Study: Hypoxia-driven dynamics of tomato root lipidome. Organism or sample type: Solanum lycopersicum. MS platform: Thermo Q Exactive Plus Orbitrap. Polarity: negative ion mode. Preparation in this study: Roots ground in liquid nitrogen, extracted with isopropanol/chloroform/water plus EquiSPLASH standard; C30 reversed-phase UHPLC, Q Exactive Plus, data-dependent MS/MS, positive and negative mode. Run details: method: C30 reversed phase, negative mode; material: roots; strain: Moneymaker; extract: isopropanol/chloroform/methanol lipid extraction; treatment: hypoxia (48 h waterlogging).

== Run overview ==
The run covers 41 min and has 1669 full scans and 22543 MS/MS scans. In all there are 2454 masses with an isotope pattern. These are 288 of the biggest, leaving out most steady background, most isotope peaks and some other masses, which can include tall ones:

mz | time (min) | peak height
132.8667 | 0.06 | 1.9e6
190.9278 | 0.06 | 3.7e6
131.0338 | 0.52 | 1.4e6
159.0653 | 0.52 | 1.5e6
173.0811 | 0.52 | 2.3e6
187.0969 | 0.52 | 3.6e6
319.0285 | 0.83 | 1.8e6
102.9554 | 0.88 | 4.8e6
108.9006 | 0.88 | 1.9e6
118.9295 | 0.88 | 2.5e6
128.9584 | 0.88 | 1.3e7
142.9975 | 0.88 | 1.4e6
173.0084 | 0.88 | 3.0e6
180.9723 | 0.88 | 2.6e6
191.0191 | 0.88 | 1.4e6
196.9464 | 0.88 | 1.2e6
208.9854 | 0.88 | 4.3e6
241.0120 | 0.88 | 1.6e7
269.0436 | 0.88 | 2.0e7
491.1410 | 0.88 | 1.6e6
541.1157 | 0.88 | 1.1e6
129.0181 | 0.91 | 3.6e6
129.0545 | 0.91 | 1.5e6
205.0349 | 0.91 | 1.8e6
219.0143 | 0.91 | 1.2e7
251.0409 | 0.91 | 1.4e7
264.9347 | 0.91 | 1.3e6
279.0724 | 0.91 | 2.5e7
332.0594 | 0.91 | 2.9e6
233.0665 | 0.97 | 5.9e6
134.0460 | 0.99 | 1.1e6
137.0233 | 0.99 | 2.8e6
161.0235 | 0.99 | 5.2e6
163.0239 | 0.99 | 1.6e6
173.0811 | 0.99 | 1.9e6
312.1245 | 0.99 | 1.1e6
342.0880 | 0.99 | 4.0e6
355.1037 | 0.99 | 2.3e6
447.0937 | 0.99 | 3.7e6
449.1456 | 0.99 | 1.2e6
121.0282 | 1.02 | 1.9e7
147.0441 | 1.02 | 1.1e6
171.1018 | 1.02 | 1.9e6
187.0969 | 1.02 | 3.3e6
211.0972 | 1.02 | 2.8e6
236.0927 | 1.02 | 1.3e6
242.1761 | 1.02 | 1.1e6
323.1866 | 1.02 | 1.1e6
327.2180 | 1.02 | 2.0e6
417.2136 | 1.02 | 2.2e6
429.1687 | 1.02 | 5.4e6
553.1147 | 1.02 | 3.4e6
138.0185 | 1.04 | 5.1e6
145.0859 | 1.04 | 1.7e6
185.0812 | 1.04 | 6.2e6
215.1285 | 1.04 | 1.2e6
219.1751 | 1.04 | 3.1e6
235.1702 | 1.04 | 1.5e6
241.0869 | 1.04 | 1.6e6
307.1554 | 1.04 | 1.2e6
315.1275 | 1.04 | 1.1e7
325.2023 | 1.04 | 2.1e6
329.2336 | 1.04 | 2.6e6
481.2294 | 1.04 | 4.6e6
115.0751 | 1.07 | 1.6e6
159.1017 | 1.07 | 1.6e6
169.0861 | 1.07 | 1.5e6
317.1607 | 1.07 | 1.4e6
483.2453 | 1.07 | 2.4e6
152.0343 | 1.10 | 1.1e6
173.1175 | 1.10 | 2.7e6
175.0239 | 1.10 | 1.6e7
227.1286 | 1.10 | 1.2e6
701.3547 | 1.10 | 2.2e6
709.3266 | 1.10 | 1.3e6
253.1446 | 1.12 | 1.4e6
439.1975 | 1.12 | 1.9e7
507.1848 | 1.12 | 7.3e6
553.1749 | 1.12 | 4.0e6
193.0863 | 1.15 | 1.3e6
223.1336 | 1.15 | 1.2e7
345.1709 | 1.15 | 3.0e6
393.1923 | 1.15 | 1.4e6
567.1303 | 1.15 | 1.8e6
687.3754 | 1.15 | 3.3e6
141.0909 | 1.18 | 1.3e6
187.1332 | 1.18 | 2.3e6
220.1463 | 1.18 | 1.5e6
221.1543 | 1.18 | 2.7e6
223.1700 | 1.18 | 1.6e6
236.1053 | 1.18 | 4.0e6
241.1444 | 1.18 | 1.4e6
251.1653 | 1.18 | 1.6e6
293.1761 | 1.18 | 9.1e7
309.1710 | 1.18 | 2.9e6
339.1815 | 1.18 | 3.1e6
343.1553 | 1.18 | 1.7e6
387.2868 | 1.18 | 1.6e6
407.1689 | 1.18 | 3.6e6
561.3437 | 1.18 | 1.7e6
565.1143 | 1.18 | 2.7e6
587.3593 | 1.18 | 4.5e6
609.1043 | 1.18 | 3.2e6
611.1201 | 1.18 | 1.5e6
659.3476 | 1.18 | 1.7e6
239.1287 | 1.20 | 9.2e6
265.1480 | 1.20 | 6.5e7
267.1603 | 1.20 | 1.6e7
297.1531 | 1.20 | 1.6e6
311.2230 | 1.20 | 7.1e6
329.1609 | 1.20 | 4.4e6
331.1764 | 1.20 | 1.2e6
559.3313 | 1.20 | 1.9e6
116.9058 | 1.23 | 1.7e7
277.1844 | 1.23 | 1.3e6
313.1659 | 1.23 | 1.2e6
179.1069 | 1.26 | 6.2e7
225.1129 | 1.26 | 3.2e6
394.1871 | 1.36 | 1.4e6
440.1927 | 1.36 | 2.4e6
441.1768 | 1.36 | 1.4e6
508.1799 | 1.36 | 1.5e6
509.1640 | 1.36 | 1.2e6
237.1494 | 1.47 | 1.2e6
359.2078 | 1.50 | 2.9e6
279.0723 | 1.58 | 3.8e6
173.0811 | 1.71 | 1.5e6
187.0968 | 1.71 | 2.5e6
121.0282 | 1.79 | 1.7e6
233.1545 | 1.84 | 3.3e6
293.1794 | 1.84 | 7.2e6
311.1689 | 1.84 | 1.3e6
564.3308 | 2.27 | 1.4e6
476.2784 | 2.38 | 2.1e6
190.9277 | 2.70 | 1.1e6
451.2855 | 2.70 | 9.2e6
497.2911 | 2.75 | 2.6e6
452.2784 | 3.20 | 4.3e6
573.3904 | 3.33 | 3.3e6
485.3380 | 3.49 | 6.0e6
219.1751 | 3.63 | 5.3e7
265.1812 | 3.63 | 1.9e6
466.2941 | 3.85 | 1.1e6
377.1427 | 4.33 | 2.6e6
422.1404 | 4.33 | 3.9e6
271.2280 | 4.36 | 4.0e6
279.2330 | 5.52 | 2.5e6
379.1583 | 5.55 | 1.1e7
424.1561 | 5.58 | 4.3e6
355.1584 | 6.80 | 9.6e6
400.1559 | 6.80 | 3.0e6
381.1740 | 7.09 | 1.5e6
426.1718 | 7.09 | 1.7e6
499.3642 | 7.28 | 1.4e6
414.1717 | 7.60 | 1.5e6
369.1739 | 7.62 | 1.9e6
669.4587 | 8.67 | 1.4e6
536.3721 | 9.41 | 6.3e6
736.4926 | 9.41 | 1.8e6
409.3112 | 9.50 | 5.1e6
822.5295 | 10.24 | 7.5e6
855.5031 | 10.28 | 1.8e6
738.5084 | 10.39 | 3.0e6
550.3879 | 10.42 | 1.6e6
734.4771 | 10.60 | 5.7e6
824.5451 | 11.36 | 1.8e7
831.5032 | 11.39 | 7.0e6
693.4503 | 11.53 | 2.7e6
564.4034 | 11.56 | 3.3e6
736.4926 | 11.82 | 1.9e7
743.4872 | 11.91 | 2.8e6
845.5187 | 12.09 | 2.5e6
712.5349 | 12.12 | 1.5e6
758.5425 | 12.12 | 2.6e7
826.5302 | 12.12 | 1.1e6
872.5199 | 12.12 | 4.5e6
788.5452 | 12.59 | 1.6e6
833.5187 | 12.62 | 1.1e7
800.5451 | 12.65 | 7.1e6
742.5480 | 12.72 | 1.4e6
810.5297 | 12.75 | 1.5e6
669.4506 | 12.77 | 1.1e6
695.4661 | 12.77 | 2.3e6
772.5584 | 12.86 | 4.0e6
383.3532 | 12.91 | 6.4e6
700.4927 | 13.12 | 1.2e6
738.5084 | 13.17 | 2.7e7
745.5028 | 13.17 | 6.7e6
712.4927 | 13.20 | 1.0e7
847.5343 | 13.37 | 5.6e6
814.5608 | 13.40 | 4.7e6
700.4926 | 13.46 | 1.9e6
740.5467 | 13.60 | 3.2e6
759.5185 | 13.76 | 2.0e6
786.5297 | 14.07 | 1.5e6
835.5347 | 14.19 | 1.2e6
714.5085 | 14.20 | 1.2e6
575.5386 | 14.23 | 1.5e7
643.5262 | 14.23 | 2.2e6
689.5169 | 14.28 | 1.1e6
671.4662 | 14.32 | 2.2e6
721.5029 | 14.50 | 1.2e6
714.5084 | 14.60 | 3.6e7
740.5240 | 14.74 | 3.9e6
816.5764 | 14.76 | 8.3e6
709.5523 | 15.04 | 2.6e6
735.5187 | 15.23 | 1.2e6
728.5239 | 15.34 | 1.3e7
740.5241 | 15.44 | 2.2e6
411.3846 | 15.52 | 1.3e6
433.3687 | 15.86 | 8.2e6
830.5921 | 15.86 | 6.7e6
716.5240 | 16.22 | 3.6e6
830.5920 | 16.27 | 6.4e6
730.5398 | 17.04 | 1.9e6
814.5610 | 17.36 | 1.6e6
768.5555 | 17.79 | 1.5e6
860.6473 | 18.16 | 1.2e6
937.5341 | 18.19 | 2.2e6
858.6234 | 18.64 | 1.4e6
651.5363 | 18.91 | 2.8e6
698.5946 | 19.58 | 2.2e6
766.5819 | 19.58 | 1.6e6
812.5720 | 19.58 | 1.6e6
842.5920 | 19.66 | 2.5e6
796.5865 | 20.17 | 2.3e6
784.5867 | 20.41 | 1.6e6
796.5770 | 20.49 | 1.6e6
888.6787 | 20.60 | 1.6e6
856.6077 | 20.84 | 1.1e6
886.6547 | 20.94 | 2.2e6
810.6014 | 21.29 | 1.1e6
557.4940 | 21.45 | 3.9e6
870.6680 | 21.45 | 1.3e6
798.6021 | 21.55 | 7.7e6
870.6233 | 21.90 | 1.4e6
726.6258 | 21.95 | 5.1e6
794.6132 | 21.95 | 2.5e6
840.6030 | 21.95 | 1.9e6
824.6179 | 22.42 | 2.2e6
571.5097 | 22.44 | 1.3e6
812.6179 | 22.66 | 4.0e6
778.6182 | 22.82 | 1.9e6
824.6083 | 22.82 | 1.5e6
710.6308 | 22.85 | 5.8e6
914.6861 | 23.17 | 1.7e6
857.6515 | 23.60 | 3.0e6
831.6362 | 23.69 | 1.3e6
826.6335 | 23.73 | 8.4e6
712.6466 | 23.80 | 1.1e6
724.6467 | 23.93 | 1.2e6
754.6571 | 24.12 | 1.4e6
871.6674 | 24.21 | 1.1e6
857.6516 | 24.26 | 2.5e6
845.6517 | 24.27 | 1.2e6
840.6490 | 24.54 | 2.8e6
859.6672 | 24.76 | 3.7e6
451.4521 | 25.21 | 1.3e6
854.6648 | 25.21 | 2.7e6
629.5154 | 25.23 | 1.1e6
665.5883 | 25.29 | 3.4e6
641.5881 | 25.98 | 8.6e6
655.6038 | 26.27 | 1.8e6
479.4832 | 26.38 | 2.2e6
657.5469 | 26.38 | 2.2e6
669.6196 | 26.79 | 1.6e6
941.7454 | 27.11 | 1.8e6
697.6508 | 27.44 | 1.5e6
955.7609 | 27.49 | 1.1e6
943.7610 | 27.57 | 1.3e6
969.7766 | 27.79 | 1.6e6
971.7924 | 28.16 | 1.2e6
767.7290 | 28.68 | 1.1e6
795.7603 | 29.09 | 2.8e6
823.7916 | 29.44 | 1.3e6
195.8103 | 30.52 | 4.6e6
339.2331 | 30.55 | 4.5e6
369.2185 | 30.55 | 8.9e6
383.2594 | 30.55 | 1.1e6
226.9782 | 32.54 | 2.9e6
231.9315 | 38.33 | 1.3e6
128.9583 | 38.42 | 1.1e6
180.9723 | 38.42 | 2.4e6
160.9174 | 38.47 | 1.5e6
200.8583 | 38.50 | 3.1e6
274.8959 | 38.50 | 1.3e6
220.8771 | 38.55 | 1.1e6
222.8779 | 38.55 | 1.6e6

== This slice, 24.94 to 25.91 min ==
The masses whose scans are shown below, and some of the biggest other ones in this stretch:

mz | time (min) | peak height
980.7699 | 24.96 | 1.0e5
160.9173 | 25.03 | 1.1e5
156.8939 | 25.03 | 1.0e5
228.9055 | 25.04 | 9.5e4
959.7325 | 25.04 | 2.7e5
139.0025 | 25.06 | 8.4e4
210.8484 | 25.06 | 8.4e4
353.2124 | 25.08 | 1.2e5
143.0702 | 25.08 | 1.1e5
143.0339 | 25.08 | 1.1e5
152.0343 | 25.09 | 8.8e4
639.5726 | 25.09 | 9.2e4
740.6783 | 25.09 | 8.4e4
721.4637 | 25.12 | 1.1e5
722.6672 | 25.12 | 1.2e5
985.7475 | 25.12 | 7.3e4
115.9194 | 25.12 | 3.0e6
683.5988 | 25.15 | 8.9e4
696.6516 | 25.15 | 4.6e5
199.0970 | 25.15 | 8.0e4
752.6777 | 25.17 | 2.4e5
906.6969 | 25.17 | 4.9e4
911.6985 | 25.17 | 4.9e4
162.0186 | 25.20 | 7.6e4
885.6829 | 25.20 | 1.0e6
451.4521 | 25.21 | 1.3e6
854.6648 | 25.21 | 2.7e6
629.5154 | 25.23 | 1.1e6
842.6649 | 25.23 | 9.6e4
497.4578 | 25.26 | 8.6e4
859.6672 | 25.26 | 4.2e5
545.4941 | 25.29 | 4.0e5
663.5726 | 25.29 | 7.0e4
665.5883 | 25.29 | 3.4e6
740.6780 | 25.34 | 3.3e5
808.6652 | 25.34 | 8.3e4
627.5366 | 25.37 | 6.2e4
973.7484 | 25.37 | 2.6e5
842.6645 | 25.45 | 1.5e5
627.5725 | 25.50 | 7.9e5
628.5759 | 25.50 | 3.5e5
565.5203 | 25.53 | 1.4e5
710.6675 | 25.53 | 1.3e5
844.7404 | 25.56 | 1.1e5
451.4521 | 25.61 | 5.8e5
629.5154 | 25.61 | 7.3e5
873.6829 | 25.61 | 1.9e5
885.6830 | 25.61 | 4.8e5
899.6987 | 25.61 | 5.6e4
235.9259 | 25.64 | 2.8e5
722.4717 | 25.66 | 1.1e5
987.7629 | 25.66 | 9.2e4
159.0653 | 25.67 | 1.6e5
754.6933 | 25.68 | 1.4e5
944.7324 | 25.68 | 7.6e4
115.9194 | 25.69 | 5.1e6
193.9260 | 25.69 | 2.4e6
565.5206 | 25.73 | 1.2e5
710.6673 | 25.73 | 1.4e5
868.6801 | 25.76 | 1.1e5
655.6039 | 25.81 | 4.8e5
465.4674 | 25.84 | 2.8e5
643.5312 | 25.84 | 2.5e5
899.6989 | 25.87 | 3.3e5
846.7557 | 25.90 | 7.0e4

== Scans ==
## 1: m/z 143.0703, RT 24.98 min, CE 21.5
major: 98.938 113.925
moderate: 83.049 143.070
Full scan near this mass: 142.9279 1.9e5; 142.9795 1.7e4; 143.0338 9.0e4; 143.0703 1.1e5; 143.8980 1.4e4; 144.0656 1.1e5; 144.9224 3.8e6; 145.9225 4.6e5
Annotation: Reads as inorganic or metal-containing ion. This scan alone may not settle the call. The spectrum may be mixed.

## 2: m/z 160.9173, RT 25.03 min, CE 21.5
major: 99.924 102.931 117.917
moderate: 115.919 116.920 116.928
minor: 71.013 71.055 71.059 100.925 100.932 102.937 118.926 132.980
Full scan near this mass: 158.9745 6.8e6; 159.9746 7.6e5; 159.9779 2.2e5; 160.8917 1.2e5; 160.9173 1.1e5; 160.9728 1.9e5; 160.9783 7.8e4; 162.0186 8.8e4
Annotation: Reads as inorganic or metal-containing ion. The spectrum may be mixed.

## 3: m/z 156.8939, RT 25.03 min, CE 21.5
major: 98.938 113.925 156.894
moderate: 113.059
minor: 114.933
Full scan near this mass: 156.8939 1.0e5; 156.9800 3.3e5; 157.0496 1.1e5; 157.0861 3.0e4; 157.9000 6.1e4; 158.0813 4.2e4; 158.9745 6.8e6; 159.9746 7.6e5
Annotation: Reads as inorganic or metal-containing ion. The spectrum may be mixed.

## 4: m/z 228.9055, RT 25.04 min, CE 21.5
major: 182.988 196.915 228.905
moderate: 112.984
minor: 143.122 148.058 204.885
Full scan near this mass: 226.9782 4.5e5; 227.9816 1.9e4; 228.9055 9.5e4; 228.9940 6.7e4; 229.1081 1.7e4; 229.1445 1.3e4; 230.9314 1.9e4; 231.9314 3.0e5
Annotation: Reads as inorganic or metal-containing ion. The spectrum may be mixed.

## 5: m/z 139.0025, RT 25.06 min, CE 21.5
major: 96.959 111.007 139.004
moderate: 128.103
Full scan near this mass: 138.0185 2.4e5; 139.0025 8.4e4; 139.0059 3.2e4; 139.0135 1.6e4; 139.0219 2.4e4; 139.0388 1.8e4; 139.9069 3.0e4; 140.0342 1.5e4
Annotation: Reads as inorganic or metal-containing ion. This scan alone may not settle the call. The spectrum may be mixed.

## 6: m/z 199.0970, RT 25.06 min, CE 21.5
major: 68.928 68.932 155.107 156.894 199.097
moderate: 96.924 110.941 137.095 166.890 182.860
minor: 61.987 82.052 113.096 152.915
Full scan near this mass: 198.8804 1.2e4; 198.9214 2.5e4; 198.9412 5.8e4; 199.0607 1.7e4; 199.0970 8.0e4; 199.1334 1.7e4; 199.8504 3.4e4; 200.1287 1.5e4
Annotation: Tentative composition C10H15O4-. Much of the strong signal is not assigned to this ion. The spectrum may be mixed.

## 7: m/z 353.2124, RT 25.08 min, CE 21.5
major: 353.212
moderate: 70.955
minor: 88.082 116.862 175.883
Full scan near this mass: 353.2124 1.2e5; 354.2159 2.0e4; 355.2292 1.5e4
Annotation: Tentative composition C23H29O3-. This scan alone may not settle the call.

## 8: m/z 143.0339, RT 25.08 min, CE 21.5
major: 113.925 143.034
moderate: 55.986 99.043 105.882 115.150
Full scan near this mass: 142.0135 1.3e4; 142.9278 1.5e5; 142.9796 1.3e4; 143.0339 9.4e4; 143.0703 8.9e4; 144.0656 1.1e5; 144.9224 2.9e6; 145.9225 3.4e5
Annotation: Reads as inorganic or metal-containing ion. This scan alone may not settle the call. The spectrum may be mixed.

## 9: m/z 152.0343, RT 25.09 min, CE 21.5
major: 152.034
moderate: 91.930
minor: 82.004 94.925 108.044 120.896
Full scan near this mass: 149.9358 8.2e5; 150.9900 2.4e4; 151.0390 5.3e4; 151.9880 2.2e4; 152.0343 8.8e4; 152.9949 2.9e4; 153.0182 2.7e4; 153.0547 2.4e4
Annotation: Reads as inorganic or metal-containing ion. This scan alone may not settle the call.

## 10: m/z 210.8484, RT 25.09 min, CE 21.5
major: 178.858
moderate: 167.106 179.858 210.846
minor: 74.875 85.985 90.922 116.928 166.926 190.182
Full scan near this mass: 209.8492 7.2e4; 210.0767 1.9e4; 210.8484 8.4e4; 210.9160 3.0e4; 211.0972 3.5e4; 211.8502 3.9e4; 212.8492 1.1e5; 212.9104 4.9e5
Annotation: Reads as inorganic or metal-containing ion.

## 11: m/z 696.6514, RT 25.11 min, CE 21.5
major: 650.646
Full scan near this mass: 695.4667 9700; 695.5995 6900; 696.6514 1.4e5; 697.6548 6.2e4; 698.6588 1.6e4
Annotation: The ion is C43H86NO5-. Class: Sphingolipids.

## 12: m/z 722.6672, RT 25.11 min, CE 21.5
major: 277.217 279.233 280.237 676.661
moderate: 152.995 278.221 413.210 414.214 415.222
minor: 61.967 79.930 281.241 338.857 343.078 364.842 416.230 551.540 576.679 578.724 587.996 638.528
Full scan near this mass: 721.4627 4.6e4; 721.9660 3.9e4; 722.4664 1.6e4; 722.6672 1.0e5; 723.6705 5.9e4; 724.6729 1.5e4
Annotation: The ion is C45H88NO5-. Class: Sphingolipids.

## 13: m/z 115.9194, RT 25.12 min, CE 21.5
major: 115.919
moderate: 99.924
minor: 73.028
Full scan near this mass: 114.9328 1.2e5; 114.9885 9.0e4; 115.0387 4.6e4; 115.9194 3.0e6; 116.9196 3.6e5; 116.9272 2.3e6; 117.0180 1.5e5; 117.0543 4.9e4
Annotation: Reads as inorganic or metal-containing ion. This scan alone may not settle the call.

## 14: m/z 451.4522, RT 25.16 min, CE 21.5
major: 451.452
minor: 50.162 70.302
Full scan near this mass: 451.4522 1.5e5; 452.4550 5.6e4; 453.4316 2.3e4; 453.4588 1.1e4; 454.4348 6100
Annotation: Tentative composition C30H59O2-. This ion alone may not settle the call.

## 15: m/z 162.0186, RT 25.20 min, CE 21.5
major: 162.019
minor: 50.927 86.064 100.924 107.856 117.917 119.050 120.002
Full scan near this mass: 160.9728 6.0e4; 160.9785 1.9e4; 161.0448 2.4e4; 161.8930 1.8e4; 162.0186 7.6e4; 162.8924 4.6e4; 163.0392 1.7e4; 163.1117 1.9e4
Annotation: Reads as inorganic or metal-containing ion.

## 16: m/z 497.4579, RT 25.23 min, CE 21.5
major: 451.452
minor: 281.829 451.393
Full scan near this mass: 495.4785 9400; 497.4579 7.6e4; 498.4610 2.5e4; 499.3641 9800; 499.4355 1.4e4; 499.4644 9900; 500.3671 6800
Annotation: The ion is C31H61O4-. Class: Fatty Acyls.

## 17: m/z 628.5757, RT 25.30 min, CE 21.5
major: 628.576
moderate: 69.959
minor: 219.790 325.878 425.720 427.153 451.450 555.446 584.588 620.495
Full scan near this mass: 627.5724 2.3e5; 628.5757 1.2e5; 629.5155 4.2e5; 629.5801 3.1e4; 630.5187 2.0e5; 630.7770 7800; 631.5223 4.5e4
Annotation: Reads as inorganic or metal-containing ion.

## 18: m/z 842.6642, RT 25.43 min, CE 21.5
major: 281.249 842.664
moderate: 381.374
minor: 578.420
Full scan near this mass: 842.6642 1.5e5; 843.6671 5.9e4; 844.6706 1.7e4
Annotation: Likely formula C48H94NO8P ([M-H]-, ion C48H93NO8P-). Class: Glycerophospholipids.

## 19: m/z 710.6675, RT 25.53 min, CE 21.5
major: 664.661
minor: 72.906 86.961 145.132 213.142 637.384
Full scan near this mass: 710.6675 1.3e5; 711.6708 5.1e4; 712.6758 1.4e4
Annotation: The ion is C44H88NO5-. Class: Sphingolipids.

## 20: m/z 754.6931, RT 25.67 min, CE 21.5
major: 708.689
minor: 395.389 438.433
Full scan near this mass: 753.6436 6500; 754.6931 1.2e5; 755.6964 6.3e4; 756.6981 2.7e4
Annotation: The ion is C46H92NO6-. Class: Sphingolipids.

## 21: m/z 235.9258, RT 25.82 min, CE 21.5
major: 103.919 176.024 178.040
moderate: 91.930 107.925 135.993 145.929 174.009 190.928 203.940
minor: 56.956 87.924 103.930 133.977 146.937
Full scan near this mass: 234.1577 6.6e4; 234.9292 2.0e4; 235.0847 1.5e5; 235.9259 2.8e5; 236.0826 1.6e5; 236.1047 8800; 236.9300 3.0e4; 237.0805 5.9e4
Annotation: Reads as inorganic or metal-containing ion.

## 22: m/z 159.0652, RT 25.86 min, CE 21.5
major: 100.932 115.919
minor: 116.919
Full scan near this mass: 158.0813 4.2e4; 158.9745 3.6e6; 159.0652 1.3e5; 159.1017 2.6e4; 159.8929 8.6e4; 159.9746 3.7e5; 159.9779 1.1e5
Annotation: Reads as inorganic or metal-containing ion. The spectrum may be mixed.

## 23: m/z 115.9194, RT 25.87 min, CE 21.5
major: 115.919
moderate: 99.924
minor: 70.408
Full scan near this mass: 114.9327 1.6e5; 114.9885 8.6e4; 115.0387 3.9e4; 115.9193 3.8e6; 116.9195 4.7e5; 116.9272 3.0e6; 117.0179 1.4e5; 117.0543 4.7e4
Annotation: Reads as inorganic or metal-containing ion. This scan alone may not settle the call.

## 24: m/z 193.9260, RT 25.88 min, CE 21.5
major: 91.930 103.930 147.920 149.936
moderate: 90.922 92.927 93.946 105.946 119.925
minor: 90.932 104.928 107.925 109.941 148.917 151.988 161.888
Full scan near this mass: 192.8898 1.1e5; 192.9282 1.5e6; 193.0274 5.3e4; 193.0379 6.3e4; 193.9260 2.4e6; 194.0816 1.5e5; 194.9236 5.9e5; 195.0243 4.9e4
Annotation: Reads as inorganic or metal-containing ion.

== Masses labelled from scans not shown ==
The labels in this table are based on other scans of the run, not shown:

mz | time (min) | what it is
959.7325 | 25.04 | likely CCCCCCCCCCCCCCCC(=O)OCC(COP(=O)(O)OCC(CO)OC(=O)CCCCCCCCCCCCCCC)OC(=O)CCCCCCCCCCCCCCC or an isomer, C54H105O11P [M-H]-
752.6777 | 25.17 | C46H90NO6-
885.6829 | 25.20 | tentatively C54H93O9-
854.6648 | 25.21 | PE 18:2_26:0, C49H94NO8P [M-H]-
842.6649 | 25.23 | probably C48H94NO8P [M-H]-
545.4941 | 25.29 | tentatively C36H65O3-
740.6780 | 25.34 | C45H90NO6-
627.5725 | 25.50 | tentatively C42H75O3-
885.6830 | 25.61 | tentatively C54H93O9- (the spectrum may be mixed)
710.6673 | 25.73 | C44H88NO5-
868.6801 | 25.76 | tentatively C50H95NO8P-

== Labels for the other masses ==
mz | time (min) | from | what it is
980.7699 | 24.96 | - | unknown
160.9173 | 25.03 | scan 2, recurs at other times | probably an inorganic or metal-containing ion (perhaps background, or a peak's tail)
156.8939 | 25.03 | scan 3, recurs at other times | probably an inorganic or metal-containing ion (perhaps background, or a peak's tail)
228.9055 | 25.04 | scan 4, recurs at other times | probably an inorganic or metal-containing ion (perhaps background, or a peak's tail)
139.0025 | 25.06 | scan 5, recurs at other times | probably an inorganic or metal-containing ion (perhaps background, or a peak's tail)
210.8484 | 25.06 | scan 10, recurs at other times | probably an inorganic or metal-containing ion (perhaps background, or a peak's tail)
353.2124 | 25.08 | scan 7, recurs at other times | tentatively C23H29O3- (perhaps background, or a peak's tail)
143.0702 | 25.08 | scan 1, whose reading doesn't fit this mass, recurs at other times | unknown (perhaps background, or a peak's tail)
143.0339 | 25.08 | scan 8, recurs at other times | probably an inorganic or metal-containing ion (perhaps background, or a peak's tail)
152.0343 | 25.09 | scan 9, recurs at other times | probably an inorganic or metal-containing ion (perhaps background, or a peak's tail)
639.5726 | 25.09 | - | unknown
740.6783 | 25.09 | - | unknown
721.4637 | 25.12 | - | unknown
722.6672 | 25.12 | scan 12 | C45H88NO5-
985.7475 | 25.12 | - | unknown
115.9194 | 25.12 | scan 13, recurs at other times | probably an inorganic or metal-containing ion (perhaps background, or a peak's tail)
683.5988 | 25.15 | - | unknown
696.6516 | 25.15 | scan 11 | C43H86NO5-
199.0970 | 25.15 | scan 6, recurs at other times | tentatively C10H15O4- (the spectrum may be mixed) (perhaps background, or a peak's tail)
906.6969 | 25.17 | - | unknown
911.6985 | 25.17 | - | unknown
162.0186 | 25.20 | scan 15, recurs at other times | probably an inorganic or metal-containing ion (perhaps background, or a peak's tail)
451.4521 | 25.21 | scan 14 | tentatively C30H59O2-
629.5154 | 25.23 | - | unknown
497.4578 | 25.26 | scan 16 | C31H61O4-
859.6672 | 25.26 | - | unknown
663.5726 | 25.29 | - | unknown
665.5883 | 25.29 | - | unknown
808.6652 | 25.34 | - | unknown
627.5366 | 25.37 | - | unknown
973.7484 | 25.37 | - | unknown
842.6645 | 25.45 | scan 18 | probably C48H94NO8P [M-H]-
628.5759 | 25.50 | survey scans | probably an isotope peak of 627.5725
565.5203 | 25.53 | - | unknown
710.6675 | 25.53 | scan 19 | C44H88NO5-
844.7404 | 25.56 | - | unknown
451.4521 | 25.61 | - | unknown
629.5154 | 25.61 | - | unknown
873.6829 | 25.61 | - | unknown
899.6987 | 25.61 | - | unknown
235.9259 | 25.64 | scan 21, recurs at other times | probably an inorganic or metal-containing ion (perhaps background, or a peak's tail)
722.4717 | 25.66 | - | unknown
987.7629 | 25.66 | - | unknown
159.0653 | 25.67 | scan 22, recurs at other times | probably an inorganic or metal-containing ion (perhaps background, or a peak's tail)
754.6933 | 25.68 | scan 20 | C46H92NO6-
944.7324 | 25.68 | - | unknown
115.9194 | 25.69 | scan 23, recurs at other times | probably an inorganic or metal-containing ion (perhaps background, or a peak's tail)
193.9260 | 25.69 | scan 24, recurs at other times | probably an inorganic or metal-containing ion (perhaps background, or a peak's tail)
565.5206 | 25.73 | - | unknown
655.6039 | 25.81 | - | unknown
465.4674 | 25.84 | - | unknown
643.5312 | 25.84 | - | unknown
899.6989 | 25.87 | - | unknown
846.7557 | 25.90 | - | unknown